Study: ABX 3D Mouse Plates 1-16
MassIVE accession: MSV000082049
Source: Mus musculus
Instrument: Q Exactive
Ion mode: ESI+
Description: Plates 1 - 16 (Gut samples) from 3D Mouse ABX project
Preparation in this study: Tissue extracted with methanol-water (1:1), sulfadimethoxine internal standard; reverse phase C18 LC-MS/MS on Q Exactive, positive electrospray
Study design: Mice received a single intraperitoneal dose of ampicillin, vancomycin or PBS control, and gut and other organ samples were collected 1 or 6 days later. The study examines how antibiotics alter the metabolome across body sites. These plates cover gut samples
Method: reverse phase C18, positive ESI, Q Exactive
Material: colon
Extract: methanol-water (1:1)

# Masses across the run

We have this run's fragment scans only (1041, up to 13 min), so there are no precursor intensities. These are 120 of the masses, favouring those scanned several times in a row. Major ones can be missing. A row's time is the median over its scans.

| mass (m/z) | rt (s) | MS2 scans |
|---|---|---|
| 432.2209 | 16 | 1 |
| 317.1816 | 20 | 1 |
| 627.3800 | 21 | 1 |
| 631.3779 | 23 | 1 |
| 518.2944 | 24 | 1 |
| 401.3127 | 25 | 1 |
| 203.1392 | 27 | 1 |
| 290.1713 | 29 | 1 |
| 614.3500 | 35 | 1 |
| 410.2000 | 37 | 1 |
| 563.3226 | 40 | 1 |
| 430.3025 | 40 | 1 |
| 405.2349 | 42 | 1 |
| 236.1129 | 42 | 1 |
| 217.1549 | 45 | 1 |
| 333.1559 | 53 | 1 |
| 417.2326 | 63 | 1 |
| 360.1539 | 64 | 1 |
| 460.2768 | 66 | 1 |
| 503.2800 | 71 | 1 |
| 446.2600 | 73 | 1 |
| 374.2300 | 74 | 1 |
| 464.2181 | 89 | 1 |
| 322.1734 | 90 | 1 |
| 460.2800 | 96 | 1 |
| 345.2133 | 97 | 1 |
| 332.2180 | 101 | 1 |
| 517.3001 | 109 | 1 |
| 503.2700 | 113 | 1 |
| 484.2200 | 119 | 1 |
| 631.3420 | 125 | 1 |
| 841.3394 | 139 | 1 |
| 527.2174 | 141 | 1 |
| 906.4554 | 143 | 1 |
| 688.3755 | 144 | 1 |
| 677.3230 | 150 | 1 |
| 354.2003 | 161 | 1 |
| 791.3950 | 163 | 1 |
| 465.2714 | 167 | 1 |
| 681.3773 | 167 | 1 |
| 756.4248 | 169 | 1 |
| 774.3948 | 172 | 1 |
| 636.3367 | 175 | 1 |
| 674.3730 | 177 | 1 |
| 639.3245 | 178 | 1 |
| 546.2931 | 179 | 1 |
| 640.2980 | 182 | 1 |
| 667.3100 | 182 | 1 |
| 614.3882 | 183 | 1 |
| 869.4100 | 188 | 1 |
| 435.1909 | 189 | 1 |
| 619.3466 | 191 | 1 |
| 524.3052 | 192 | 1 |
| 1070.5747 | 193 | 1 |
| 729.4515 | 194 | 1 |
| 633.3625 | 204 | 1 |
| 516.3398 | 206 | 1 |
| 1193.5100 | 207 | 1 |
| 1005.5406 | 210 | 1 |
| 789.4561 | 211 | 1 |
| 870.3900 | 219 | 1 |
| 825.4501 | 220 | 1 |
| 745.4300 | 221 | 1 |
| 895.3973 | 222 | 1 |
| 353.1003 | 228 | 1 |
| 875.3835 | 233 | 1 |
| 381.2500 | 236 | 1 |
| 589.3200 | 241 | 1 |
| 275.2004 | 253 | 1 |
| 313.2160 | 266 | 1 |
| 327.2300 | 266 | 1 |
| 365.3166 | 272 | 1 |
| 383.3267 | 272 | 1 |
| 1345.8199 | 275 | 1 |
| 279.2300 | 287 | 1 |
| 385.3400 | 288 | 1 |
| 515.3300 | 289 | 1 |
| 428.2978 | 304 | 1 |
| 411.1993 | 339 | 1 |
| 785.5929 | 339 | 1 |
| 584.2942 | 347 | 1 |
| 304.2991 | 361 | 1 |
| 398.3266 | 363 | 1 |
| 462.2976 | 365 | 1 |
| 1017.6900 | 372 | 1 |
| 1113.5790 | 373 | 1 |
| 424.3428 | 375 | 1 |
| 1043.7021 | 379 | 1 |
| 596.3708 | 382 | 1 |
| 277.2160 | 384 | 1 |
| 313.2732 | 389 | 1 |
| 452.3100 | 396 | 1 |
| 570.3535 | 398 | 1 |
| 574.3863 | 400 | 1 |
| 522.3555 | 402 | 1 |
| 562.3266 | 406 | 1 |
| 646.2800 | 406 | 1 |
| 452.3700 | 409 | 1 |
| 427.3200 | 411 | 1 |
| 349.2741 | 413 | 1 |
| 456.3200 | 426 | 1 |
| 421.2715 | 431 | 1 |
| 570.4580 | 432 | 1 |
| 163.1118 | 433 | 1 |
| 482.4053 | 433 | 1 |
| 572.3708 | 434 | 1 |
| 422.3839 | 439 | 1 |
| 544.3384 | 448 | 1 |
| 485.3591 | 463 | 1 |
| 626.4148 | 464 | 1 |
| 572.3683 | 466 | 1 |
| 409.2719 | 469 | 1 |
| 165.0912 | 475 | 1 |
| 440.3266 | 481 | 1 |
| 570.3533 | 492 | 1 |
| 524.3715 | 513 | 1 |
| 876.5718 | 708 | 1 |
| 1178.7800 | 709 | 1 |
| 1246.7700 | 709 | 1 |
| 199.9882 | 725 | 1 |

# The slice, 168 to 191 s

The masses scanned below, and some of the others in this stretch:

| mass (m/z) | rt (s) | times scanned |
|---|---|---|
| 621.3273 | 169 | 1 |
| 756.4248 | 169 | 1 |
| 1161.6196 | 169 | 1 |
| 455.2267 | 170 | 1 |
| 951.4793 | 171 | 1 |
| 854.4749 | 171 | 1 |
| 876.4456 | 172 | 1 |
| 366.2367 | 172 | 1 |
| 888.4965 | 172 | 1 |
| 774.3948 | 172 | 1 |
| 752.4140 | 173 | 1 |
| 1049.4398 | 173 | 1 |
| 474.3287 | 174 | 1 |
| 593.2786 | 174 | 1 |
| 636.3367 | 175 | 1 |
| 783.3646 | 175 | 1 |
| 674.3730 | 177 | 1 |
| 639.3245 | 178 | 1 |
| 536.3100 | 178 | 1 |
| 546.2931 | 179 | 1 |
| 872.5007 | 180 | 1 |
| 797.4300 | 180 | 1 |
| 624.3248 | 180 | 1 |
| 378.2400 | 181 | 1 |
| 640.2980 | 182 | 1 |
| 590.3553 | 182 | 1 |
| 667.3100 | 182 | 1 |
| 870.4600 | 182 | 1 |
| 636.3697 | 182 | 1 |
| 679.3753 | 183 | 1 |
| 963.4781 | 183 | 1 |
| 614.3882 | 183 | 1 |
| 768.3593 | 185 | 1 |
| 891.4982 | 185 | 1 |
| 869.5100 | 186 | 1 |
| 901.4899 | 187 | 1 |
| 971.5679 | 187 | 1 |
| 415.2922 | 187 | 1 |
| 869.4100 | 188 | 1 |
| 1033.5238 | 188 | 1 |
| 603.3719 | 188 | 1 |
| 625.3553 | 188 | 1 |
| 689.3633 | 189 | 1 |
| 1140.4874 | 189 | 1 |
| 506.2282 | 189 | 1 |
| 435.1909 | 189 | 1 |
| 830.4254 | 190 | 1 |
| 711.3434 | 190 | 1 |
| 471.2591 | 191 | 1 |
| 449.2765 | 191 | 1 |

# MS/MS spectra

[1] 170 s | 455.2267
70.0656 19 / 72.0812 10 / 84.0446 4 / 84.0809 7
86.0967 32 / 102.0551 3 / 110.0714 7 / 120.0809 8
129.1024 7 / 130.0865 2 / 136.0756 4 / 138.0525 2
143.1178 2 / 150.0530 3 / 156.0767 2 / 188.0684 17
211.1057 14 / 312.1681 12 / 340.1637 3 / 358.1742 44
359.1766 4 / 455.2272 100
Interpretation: Ion C22H32N4NaO5+, likely [M+Na]+ of C22H32N4O5; structure open. Estimated probability 0.88.
Peak assignments: 70.0656 C4H8N+; 72.0812 C4H10N+; 84.0446 C4H6NO+; 84.0809 C5H10N+; 86.0967 C5H12N+; 102.0551 C4H8NO2+; 110.0714 C5H8N3+; 120.0809 C8H10N+; 130.0865 C6H12NO2+; 136.0756 C8H10NO+; 138.0525 C5H9NNaO2+; 143.1178 C7H15N2O+; 150.0530 C6H9NNaO2+; 156.0767 C6H10N3O2+; 188.0684 C9H11NNaO2+; 211.1057 C8H16N2NaO3+; 312.1681 C16H23N3NaO2+; 340.1637 C17H23N3NaO3+; 358.1742 C17H25N3NaO4+; 455.2272 C22H32N4NaO5+ (precursor)

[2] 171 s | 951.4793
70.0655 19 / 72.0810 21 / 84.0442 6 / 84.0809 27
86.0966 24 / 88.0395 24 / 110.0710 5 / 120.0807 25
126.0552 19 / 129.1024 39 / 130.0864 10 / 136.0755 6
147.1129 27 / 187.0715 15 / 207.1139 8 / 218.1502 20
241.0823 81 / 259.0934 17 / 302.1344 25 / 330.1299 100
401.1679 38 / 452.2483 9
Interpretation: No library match. No formula scored well. Small ions: 147.1129 C6H15N2O2+, 130.0864 C6H12NO2+, 126.0552 C6H8NO2+, 120.0807 C8H10N+, 110.0710 C5H8N3+, 88.0395 C3H6NO2+, 86.0966 C5H12N+, 84.0809 C5H10N+, 84.0442 C4H6NO+, 72.0810 C4H10N+, 70.0655 C4H8N+. Possible markers: 120.0807 (phenylalanine immonium), 86.0966 (leucine or isoleucine immonium), 84.0809 (lysine or pipecolate immonium).

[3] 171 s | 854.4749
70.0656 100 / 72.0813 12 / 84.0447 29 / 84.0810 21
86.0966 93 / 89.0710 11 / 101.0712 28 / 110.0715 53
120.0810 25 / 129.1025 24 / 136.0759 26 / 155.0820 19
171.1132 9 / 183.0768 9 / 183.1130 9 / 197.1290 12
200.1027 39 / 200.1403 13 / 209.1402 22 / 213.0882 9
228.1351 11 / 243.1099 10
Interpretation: Ion C37H64N11O12+, likely [M+H]+ of C37H63N11O12; structure open. A better scan would help confirm this. Estimated probability 0.80.
Peak assignments: 70.0656 C4H8N+; 72.0813 C4H10N+; 84.0447 C4H6NO+; 84.0810 C5H10N+; 86.0966 C5H12N+; 89.0710 C3H9N2O+; 101.0712 C4H9N2O+; 110.0715 C5H8N3+; 120.0810 C8H10N+; 136.0759 C8H10NO+; 155.0820 C7H11N2O2+; 171.1132 C8H15N2O2+; 183.0768 C8H11N2O3+; 183.1130 C9H15N2O2+; 197.1290 C10H17N2O2+; 200.1027 C8H14N3O3+; 200.1403 C9H18N3O2+; 209.1402 C10H17N4O+; 228.1351 C10H18N3O3+

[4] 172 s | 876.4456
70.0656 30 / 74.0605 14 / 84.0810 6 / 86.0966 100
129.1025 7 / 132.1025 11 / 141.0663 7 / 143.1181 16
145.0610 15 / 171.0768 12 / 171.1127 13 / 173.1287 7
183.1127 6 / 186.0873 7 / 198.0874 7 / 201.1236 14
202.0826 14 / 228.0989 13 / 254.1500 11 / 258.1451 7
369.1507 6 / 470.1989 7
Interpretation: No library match. No formula scored well. Small ions: 173.1287 C8H17N2O2+, 171.0768 C7H11N2O3+, 145.0610 C5H9N2O3+, 143.1181 C7H15N2O+, 141.0663 C6H9N2O2+, 132.1025 C6H14NO2+, 86.0966 C5H12N+, 84.0810 C5H10N+, 74.0605 C3H8NO+, 70.0656 C4H8N+. Possible markers: 70.0656 (proline immonium).

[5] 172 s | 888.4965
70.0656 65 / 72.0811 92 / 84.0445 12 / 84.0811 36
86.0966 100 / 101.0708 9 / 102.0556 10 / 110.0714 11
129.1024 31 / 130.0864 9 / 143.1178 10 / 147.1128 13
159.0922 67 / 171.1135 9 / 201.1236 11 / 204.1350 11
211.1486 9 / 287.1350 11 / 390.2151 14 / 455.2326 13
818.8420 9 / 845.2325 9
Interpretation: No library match. No formula scored well. Small ions: 171.1135 C8H15N2O2+, 159.0922 C10H11N2+, 147.1128 C6H15N2O2+, 143.1178 C7H15N2O+, 130.0864 C6H12NO2+, 110.0714 C5H8N3+, 102.0556 C4H8NO2+, 101.0708 C4H9N2O+, 86.0966 C5H12N+, 84.0811 C5H10N+, 84.0445 C4H6NO+, 72.0811 C4H10N+, 70.0656 C4H8N+. Possible markers: 159.0922 (tryptophan immonium), 86.0966 (leucine or isoleucine immonium), 84.0811 (lysine or pipecolate immonium).

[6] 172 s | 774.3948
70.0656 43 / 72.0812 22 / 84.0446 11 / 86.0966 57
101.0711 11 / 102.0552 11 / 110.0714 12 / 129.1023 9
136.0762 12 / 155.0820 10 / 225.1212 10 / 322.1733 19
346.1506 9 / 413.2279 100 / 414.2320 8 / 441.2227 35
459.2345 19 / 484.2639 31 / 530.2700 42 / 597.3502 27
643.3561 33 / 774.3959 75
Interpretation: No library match. No formula scored well. Small ions: 155.0820 C7H11N2O2+, 136.0762 C8H10NO+, 110.0714 C5H8N3+, 102.0552 C4H8NO2+, 101.0711 C4H9N2O+, 86.0966 C5H12N+, 84.0446 C4H6NO+, 72.0812 C4H10N+, 70.0656 C4H8N+. Possible markers: 86.0966 (leucine or isoleucine immonium), 70.0656 (proline immonium).

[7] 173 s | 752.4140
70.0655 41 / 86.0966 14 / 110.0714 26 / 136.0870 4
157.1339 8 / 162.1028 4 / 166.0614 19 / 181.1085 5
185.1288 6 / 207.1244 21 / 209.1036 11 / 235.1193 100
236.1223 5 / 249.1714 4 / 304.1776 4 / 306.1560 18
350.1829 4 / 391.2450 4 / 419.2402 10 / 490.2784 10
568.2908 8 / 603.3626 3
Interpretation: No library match. No formula scored well. Small ions: 157.1339 C8H17N2O+, 110.0714 C5H8N3+, 86.0966 C5H12N+, 70.0655 C4H8N+. Possible markers: 110.0714 (histidine immonium), 70.0655 (proline immonium).

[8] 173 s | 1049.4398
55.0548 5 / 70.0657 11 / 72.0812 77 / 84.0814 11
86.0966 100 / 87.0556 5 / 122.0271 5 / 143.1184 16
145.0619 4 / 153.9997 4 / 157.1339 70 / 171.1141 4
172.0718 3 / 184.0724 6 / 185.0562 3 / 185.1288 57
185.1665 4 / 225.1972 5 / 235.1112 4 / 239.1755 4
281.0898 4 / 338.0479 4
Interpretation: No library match. No formula scored well. Small ions: 157.1339 C8H17N2O+, 143.1184 C7H15N2O+, 87.0556 C3H7N2O+, 86.0966 C5H12N+, 84.0814 C5H10N+, 72.0812 C4H10N+, 70.0657 C4H8N+.

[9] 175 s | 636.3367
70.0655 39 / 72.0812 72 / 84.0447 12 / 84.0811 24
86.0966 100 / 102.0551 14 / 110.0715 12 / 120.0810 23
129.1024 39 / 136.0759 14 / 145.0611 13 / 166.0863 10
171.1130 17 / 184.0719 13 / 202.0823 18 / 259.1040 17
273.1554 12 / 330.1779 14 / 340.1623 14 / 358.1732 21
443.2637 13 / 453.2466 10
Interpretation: Tentative composition C29H46N7O9+. Estimated probability 0.55.
Peak assignments: 70.0655 C4H8N+; 72.0812 C4H10N+; 84.0447 C4H6NO+; 84.0811 C5H10N+; 86.0966 C5H12N+; 102.0551 C4H8NO2+; 110.0715 C5H8N3+; 120.0810 C8H10N+; 136.0759 C8H10NO+; 145.0611 C5H9N2O3+; 166.0863 C9H12NO2+; 171.1130 C8H15N2O2+; 184.0719 C7H10N3O3+; 202.0823 C7H12N3O4+; 259.1040 C9H15N4O5+; 273.1554 C11H21N4O4+; 330.1779 C13H24N5O5+; 340.1623 C14H22N5O5+; 358.1732 C14H24N5O6+; 453.2466 C20H33N6O6+

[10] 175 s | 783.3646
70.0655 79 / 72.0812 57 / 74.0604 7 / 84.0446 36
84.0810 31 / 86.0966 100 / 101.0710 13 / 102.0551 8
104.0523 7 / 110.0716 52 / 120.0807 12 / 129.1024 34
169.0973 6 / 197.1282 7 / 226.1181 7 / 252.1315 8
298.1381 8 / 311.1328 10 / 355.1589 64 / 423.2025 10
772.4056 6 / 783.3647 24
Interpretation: Ion C35H52N8NaO11+, likely [M+Na]+ of C35H52N8O11; structure open. Another ion of the same compound would help confirm this. Estimated probability 0.77.
Peak assignments: 70.0655 C4H8N+; 72.0812 C4H10N+; 74.0604 C3H8NO+; 84.0446 C4H6NO+; 84.0810 C5H10N+; 86.0966 C5H12N+; 101.0710 C4H9N2O+; 102.0551 C4H8NO2+; 110.0716 C5H8N3+; 120.0807 C8H10N+; 169.0973 C8H13N2O2+; 197.1282 C10H17N2O2+; 783.3647 C35H52N8NaO11+ (precursor)

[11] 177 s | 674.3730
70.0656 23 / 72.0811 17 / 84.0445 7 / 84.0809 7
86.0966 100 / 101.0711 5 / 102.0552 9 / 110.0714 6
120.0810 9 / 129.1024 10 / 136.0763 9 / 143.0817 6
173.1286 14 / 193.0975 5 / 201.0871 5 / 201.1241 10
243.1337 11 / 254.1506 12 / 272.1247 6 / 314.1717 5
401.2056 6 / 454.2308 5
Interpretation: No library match. No formula scored well. Small ions: 173.1286 C8H17N2O2+, 143.0817 C6H11N2O2+, 136.0763 C8H10NO+, 120.0810 C8H10N+, 110.0714 C5H8N3+, 102.0552 C4H8NO2+, 101.0711 C4H9N2O+, 86.0966 C5H12N+, 84.0809 C5H10N+, 84.0445 C4H6NO+, 72.0811 C4H10N+, 70.0656 C4H8N+. Possible markers: 86.0966 (leucine or isoleucine immonium), 70.0656 (proline immonium).

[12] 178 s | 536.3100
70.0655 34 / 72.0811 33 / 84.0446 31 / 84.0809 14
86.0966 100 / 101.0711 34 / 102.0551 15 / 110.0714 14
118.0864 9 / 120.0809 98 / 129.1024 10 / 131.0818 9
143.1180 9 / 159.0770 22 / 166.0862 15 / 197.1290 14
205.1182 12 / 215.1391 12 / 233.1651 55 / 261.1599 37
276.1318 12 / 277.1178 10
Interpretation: Ion C26H42N5O7+, likely [M+H]+ of C26H41N5O7; structure open. Estimated probability 0.87. Likely class: Carboxylic acids and derivatives.
Peak assignments: 70.0655 C4H8N+; 72.0811 C4H10N+; 84.0446 C4H6NO+; 84.0809 C5H10N+; 86.0966 C5H12N+; 101.0711 C4H9N2O+; 102.0551 C4H8NO2+; 110.0714 C5H8N3+; 118.0864 C5H12NO2+; 120.0809 C8H10N+; 131.0818 C5H11N2O2+; 143.1180 C7H15N2O+; 159.0770 C6H11N2O3+; 166.0862 C9H12NO2+; 197.1290 C10H17N2O2+; 205.1182 C8H17N2O4+; 215.1391 C10H19N2O3+; 233.1651 C14H21N2O+; 261.1599 C15H21N2O2+

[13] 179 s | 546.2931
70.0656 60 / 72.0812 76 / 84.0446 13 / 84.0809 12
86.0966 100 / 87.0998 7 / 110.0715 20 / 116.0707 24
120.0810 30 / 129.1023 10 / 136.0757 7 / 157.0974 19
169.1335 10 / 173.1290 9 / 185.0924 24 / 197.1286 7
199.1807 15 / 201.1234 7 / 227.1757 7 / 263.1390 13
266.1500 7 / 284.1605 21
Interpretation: Tentative composition C27H40N5O7+. Another ion of the same compound would help confirm this. Estimated probability 0.58.
Peak assignments: 70.0656 C4H8N+; 72.0812 C4H10N+; 84.0446 C4H6NO+; 84.0809 C5H10N+; 86.0966 C5H12N+; 110.0715 C5H8N3+; 116.0707 C5H10NO2+; 120.0810 C8H10N+; 136.0757 C8H10NO+; 157.0974 C7H13N2O2+; 169.1335 C9H17N2O+; 173.1290 C8H17N2O2+; 185.0924 C8H13N2O3+; 197.1286 C10H17N2O2+; 199.1807 C11H23N2O+; 201.1234 C9H17N2O3+; 227.1757 C12H23N2O2+; 263.1390 C14H19N2O3+; 266.1500 C13H20N3O3+; 284.1605 C13H22N3O4+

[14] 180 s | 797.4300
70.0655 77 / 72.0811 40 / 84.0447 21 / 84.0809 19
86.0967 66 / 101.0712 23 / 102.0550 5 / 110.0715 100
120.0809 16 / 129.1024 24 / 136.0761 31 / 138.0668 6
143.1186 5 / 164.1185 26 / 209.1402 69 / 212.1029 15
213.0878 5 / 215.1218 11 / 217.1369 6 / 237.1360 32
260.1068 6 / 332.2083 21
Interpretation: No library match. No formula scored well. Small ions: 164.1185 C9H14N3+, 143.1186 C7H15N2O+, 136.0761 C8H10NO+, 120.0809 C8H10N+, 110.0715 C5H8N3+, 101.0712 C4H9N2O+, 86.0967 C5H12N+, 84.0809 C5H10N+, 84.0447 C4H6NO+, 72.0811 C4H10N+, 70.0655 C4H8N+. Possible markers: 136.0761 (tyrosine immonium), 120.0809 (phenylalanine immonium), 110.0715 (histidine immonium).

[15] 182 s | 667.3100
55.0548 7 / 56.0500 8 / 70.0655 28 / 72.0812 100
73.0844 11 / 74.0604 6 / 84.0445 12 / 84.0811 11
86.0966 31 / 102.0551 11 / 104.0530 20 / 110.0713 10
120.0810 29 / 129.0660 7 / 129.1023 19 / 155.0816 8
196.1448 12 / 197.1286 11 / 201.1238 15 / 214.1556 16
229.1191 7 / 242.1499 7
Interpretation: Tentative composition C33H43N6O9+. This spectrum alone may not be enough to confirm it. Estimated probability 0.78.
Peak assignments: 55.0548 C4H7+; 56.0500 C3H6N+; 70.0655 C4H8N+; 72.0812 C4H10N+; 74.0604 C3H8NO+; 84.0445 C4H6NO+; 84.0811 C5H10N+; 86.0966 C5H12N+; 102.0551 C4H8NO2+; 110.0713 C5H8N3+; 120.0810 C8H10N+; 129.0660 C5H9N2O2+; 155.0816 C7H11N2O2+; 196.1448 C10H18N3O+; 197.1286 C10H17N2O2+; 201.1238 C9H17N2O3+; 214.1556 C10H20N3O2+; 242.1499 C11H20N3O3+

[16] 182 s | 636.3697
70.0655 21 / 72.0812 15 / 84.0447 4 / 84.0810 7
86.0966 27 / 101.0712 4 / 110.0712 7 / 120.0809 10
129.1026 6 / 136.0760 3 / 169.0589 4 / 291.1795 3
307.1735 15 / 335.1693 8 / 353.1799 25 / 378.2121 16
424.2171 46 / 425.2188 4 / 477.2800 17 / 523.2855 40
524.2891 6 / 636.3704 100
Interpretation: [M+Na]+ of C28H51N7O8; a weak lead is CCC(C)C(NC(=O)C(NC(=O)C(C)NC(=O)C(C)N)C(C)C)C(=O)NC(CCC(N)=O)C(=O)NC(CC(C)C)C(=O)O or something close to it. Estimated probability 0.51. Likely class: Carboxylic acids and derivatives. Another ion of the same compound would help confirm this.
Peak assignments: 70.0655 C4H8N+; 72.0812 C4H10N+; 84.0447 C4H6NO+; 84.0810 C5H10N+; 86.0966 C5H12N+; 101.0712 C4H9N2O+; 110.0712 C5H8N3+; 120.0809 C8H10N+; 136.0760 C8H10NO+; 169.0589 C5H10N2NaO3+; 477.2800 C21H38N6NaO5+; 523.2855 C22H40N6NaO7+; 636.3704 C28H51N7NaO8+ (precursor)

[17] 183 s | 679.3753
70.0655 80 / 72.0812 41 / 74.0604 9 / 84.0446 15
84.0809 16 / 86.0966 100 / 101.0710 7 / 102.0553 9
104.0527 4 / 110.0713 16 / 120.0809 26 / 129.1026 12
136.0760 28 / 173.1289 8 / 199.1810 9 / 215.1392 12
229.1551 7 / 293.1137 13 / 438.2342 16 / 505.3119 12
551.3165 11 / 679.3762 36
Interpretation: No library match. Formula candidates: C30H55N4O13+, score 0.55; C42H51N2O6+, score 0.15. Under C30H55N4O13+: assigned product ions: 505.3119 C24H45N2O9+, 438.2342 C19H36NO10+, 293.1137 C14H17N2O5+, 229.1551 C11H21N2O3+, 215.1392 C10H19N2O3+, 199.1810 C11H23N2O+, 173.1289 C8H17N2O2+, 136.0760 C8H10NO+, 120.0809 C8H10N+, 110.0713 C5H8N3+, 102.0553 C4H8NO2+, 101.0710 C4H9N2O+, 86.0966 C5H12N+, 84.0809 C5H10N+, 84.0446 C4H6NO+, 74.0604 C3H8NO+, 72.0812 C4H10N+, 70.0655 C4H8N+.

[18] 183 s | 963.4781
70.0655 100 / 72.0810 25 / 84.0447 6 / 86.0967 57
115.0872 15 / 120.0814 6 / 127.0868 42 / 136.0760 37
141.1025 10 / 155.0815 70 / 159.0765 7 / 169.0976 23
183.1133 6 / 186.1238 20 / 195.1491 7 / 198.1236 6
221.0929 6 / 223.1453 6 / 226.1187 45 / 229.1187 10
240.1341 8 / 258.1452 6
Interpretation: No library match. No formula scored well. Small ions: 169.0976 C8H13N2O2+, 159.0765 C6H11N2O3+, 141.1025 C7H13N2O+, 136.0760 C8H10NO+, 127.0868 C6H11N2O+, 120.0814 C8H10N+, 115.0872 C5H11N2O+, 86.0967 C5H12N+, 84.0447 C4H6NO+, 72.0810 C4H10N+, 70.0655 C4H8N+. Possible markers: 136.0760 (tyrosine immonium), 86.0967 (leucine or isoleucine immonium), 70.0655 (proline immonium).

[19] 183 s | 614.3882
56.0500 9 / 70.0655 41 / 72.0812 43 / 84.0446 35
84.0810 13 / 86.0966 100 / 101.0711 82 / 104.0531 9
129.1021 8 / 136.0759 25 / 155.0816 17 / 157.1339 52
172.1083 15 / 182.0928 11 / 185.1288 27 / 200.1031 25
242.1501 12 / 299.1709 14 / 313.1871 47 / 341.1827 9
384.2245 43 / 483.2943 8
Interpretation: Appears at about the same time as scan 16, and the two masses fit one molecule, C28H51N7O8, as [M+Na]+ there and [M+H]+ here. [M+H]+ of C28H51N7O8; a weak lead is CCC(C)C(NC(=O)C(NC(=O)C(C)NC(=O)C(C)N)C(C)C)C(=O)NC(CCC(N)=O)C(=O)NC(CC(C)C)C(=O)O or something close to it. Estimated probability 0.52. Likely class: Carboxylic acids and derivatives.
Peak assignments: 56.0500 C3H6N+; 70.0655 C4H8N+; 72.0812 C4H10N+; 84.0446 C4H6NO+; 84.0810 C5H10N+; 86.0966 C5H12N+; 101.0711 C4H9N2O+; 136.0759 C8H10NO+; 155.0816 C7H11N2O2+; 157.1339 C8H17N2O+; 172.1083 C7H14N3O2+; 182.0928 C8H12N3O2+; 185.1288 C9H17N2O2+; 200.1031 C8H14N3O3+; 242.1501 C11H20N3O3+; 341.1827 C15H25N4O5+; 384.2245 C17H30N5O5+

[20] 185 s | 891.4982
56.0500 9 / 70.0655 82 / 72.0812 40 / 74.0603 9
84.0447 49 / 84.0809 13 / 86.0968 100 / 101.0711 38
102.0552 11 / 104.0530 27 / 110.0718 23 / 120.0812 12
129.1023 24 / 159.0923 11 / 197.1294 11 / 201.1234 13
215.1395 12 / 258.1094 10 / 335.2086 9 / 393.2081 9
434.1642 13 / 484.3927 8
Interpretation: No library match. No formula scored well. Small ions: 159.0923 C10H11N2+, 120.0812 C8H10N+, 102.0552 C4H8NO2+, 101.0711 C4H9N2O+, 86.0968 C5H12N+, 84.0809 C5H10N+, 84.0447 C4H6NO+, 74.0603 C3H8NO+, 72.0812 C4H10N+, 70.0655 C4H8N+, 56.0500 C3H6N+. Possible markers: 86.0968 (leucine or isoleucine immonium), 84.0447 (glutamate or glutamine fragment), 70.0655 (proline immonium).

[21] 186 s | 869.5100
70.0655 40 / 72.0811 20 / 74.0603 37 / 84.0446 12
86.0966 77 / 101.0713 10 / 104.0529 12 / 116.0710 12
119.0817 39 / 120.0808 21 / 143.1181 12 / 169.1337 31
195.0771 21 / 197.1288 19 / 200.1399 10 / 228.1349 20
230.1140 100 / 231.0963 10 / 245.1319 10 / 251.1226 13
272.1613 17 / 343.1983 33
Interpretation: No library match. No formula scored well. Small ions: 169.1337 C9H17N2O+, 143.1181 C7H15N2O+, 120.0808 C8H10N+, 119.0817 C4H11N2O2+, 116.0710 C5H10NO2+, 101.0713 C4H9N2O+, 86.0966 C5H12N+, 84.0446 C4H6NO+, 74.0603 C3H8NO+, 72.0811 C4H10N+, 70.0655 C4H8N+. Possible markers: 120.0808 (phenylalanine immonium), 86.0966 (leucine or isoleucine immonium), 70.0655 (proline immonium).

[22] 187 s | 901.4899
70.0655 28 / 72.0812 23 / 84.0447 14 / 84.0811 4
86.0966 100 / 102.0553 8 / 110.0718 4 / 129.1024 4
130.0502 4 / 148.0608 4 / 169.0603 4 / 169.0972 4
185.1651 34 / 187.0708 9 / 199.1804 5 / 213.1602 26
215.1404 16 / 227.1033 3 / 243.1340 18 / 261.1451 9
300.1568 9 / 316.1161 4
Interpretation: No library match. No formula scored well. Small ions: 102.0553 C4H8NO2+, 86.0966 C5H12N+, 84.0447 C4H6NO+, 72.0812 C4H10N+, 70.0655 C4H8N+. Possible markers: 86.0966 (leucine or isoleucine immonium), 70.0655 (proline immonium).

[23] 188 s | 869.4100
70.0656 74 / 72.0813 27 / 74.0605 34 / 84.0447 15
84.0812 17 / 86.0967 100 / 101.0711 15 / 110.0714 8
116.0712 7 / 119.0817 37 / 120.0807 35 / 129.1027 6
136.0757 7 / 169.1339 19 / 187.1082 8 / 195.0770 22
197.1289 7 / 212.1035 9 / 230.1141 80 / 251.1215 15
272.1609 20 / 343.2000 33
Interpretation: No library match. No formula scored well. Small ions: 169.1339 C9H17N2O+, 136.0757 C8H10NO+, 120.0807 C8H10N+, 119.0817 C4H11N2O2+, 116.0712 C5H10NO2+, 110.0714 C5H8N3+, 101.0711 C4H9N2O+, 86.0967 C5H12N+, 84.0812 C5H10N+, 84.0447 C4H6NO+, 74.0605 C3H8NO+, 72.0813 C4H10N+, 70.0656 C4H8N+. Possible markers: 120.0807 (phenylalanine immonium), 86.0967 (leucine or isoleucine immonium), 84.0812 (lysine or pipecolate immonium).

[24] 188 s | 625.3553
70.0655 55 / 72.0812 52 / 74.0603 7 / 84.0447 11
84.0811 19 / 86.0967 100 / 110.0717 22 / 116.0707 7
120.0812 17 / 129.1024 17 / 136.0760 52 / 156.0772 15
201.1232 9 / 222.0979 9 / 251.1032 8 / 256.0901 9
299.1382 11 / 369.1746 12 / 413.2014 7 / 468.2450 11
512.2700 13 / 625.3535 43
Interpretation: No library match. Formula candidates: C29H49N6O9+, score 0.28. Small ions: 156.0772 C6H10N3O2+, 136.0760 C8H10NO+, 120.0812 C8H10N+, 116.0707 C5H10NO2+, 110.0717 C5H8N3+, 86.0967 C5H12N+, 84.0811 C5H10N+, 84.0447 C4H6NO+, 74.0603 C3H8NO+, 72.0812 C4H10N+, 70.0655 C4H8N+. Possible markers: 136.0760 (tyrosine immonium), 120.0812 (phenylalanine immonium), 110.0717 (histidine immonium).

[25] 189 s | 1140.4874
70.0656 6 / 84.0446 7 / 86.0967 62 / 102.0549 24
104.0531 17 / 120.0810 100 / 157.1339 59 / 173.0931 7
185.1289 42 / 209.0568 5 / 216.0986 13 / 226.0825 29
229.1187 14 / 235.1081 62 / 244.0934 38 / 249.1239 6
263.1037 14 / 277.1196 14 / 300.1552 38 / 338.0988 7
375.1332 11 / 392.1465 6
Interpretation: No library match. No formula scored well. Small ions: 157.1339 C8H17N2O+, 120.0810 C8H10N+, 102.0549 C4H8NO2+, 86.0967 C5H12N+, 84.0446 C4H6NO+, 70.0656 C4H8N+. Possible markers: 120.0810 (phenylalanine immonium), 86.0967 (leucine or isoleucine immonium).

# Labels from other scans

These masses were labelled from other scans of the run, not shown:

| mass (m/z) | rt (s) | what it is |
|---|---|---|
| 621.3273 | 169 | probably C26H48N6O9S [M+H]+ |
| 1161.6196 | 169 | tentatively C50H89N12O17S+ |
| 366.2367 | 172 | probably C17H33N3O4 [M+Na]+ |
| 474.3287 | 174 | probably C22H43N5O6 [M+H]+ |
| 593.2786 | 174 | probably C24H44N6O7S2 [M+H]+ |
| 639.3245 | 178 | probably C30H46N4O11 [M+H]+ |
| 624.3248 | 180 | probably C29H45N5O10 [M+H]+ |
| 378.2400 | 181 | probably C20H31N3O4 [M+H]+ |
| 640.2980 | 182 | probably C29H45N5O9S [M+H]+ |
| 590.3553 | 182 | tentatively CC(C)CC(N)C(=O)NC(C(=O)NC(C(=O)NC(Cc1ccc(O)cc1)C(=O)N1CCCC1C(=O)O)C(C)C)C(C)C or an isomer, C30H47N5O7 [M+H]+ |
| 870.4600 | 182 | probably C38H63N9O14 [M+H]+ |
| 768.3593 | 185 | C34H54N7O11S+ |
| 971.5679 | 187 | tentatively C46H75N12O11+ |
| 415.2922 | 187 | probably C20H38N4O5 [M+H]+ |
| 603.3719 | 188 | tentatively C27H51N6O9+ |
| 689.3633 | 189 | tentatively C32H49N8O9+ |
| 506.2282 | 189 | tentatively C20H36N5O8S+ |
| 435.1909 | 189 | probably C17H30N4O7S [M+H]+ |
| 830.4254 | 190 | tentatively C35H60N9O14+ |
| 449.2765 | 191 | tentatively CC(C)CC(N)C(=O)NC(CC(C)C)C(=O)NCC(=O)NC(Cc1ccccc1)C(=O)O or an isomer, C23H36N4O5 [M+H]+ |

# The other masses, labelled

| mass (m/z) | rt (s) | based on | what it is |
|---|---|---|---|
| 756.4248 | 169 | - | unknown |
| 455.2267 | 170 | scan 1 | probably C22H32N4O5 [M+Na]+ |
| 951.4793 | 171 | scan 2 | unknown |
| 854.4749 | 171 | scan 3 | probably C37H63N11O12 [M+H]+ |
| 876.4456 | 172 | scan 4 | unknown |
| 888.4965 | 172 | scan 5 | unknown |
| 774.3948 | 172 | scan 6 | unknown |
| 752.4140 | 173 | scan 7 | unknown |
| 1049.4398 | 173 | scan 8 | unknown |
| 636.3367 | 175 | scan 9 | tentatively C29H46N7O9+ |
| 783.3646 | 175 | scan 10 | probably C35H52N8O11 [M+Na]+ |
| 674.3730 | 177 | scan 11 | unknown |
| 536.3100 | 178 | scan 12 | probably C26H41N5O7 [M+H]+ |
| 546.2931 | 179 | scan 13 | tentatively C27H40N5O7+ |
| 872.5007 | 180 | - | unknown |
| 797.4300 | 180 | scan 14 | unknown |
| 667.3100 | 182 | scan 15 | tentatively C33H43N6O9+ |
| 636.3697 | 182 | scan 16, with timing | probably [M+Na]+ of the molecule that gives 614.3882 (C28H51N7O8) |
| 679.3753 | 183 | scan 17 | unknown |
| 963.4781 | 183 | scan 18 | unknown |
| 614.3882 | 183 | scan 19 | tentatively CCC(C)C(NC(=O)C(NC(=O)C(C)NC(=O)C(C)N)C(C)C)C(=O)NC(CCC(N)=O)C(=O)NC(CC(C)C)C(=O)O or an isomer, C28H51N7O8 [M+H]+ |
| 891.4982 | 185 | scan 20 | unknown |
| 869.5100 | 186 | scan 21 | unknown |
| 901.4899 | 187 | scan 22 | unknown |
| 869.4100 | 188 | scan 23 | unknown |
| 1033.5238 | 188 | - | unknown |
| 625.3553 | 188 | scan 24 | unknown |
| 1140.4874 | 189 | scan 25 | unknown |
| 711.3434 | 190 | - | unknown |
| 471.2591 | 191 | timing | probably [M+Na]+ of the molecule that gives 449.2765 (C23H36N4O5) |

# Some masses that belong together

- At 183 s, 2 masses probably come from one molecule, tentatively CCC(C)C(NC(=O)C(NC(=O)C(C)NC(=O)C(C)N)C(C)C)C(=O)NC(CCC(N)=O)C(=O)NC(CC(C)C)C(=O)O or an isomer (C28H51N7O8): 614.3882 [M+H]+ and 636.3697 [M+Na]+.
- At 191 s, 2 masses probably come from one molecule, tentatively CC(C)CC(N)C(=O)NC(CC(C)C)C(=O)NCC(=O)NC(Cc1ccccc1)C(=O)O or an isomer (C23H36N4O5): 449.2765 [M+H]+ and 471.2591 [M+Na]+.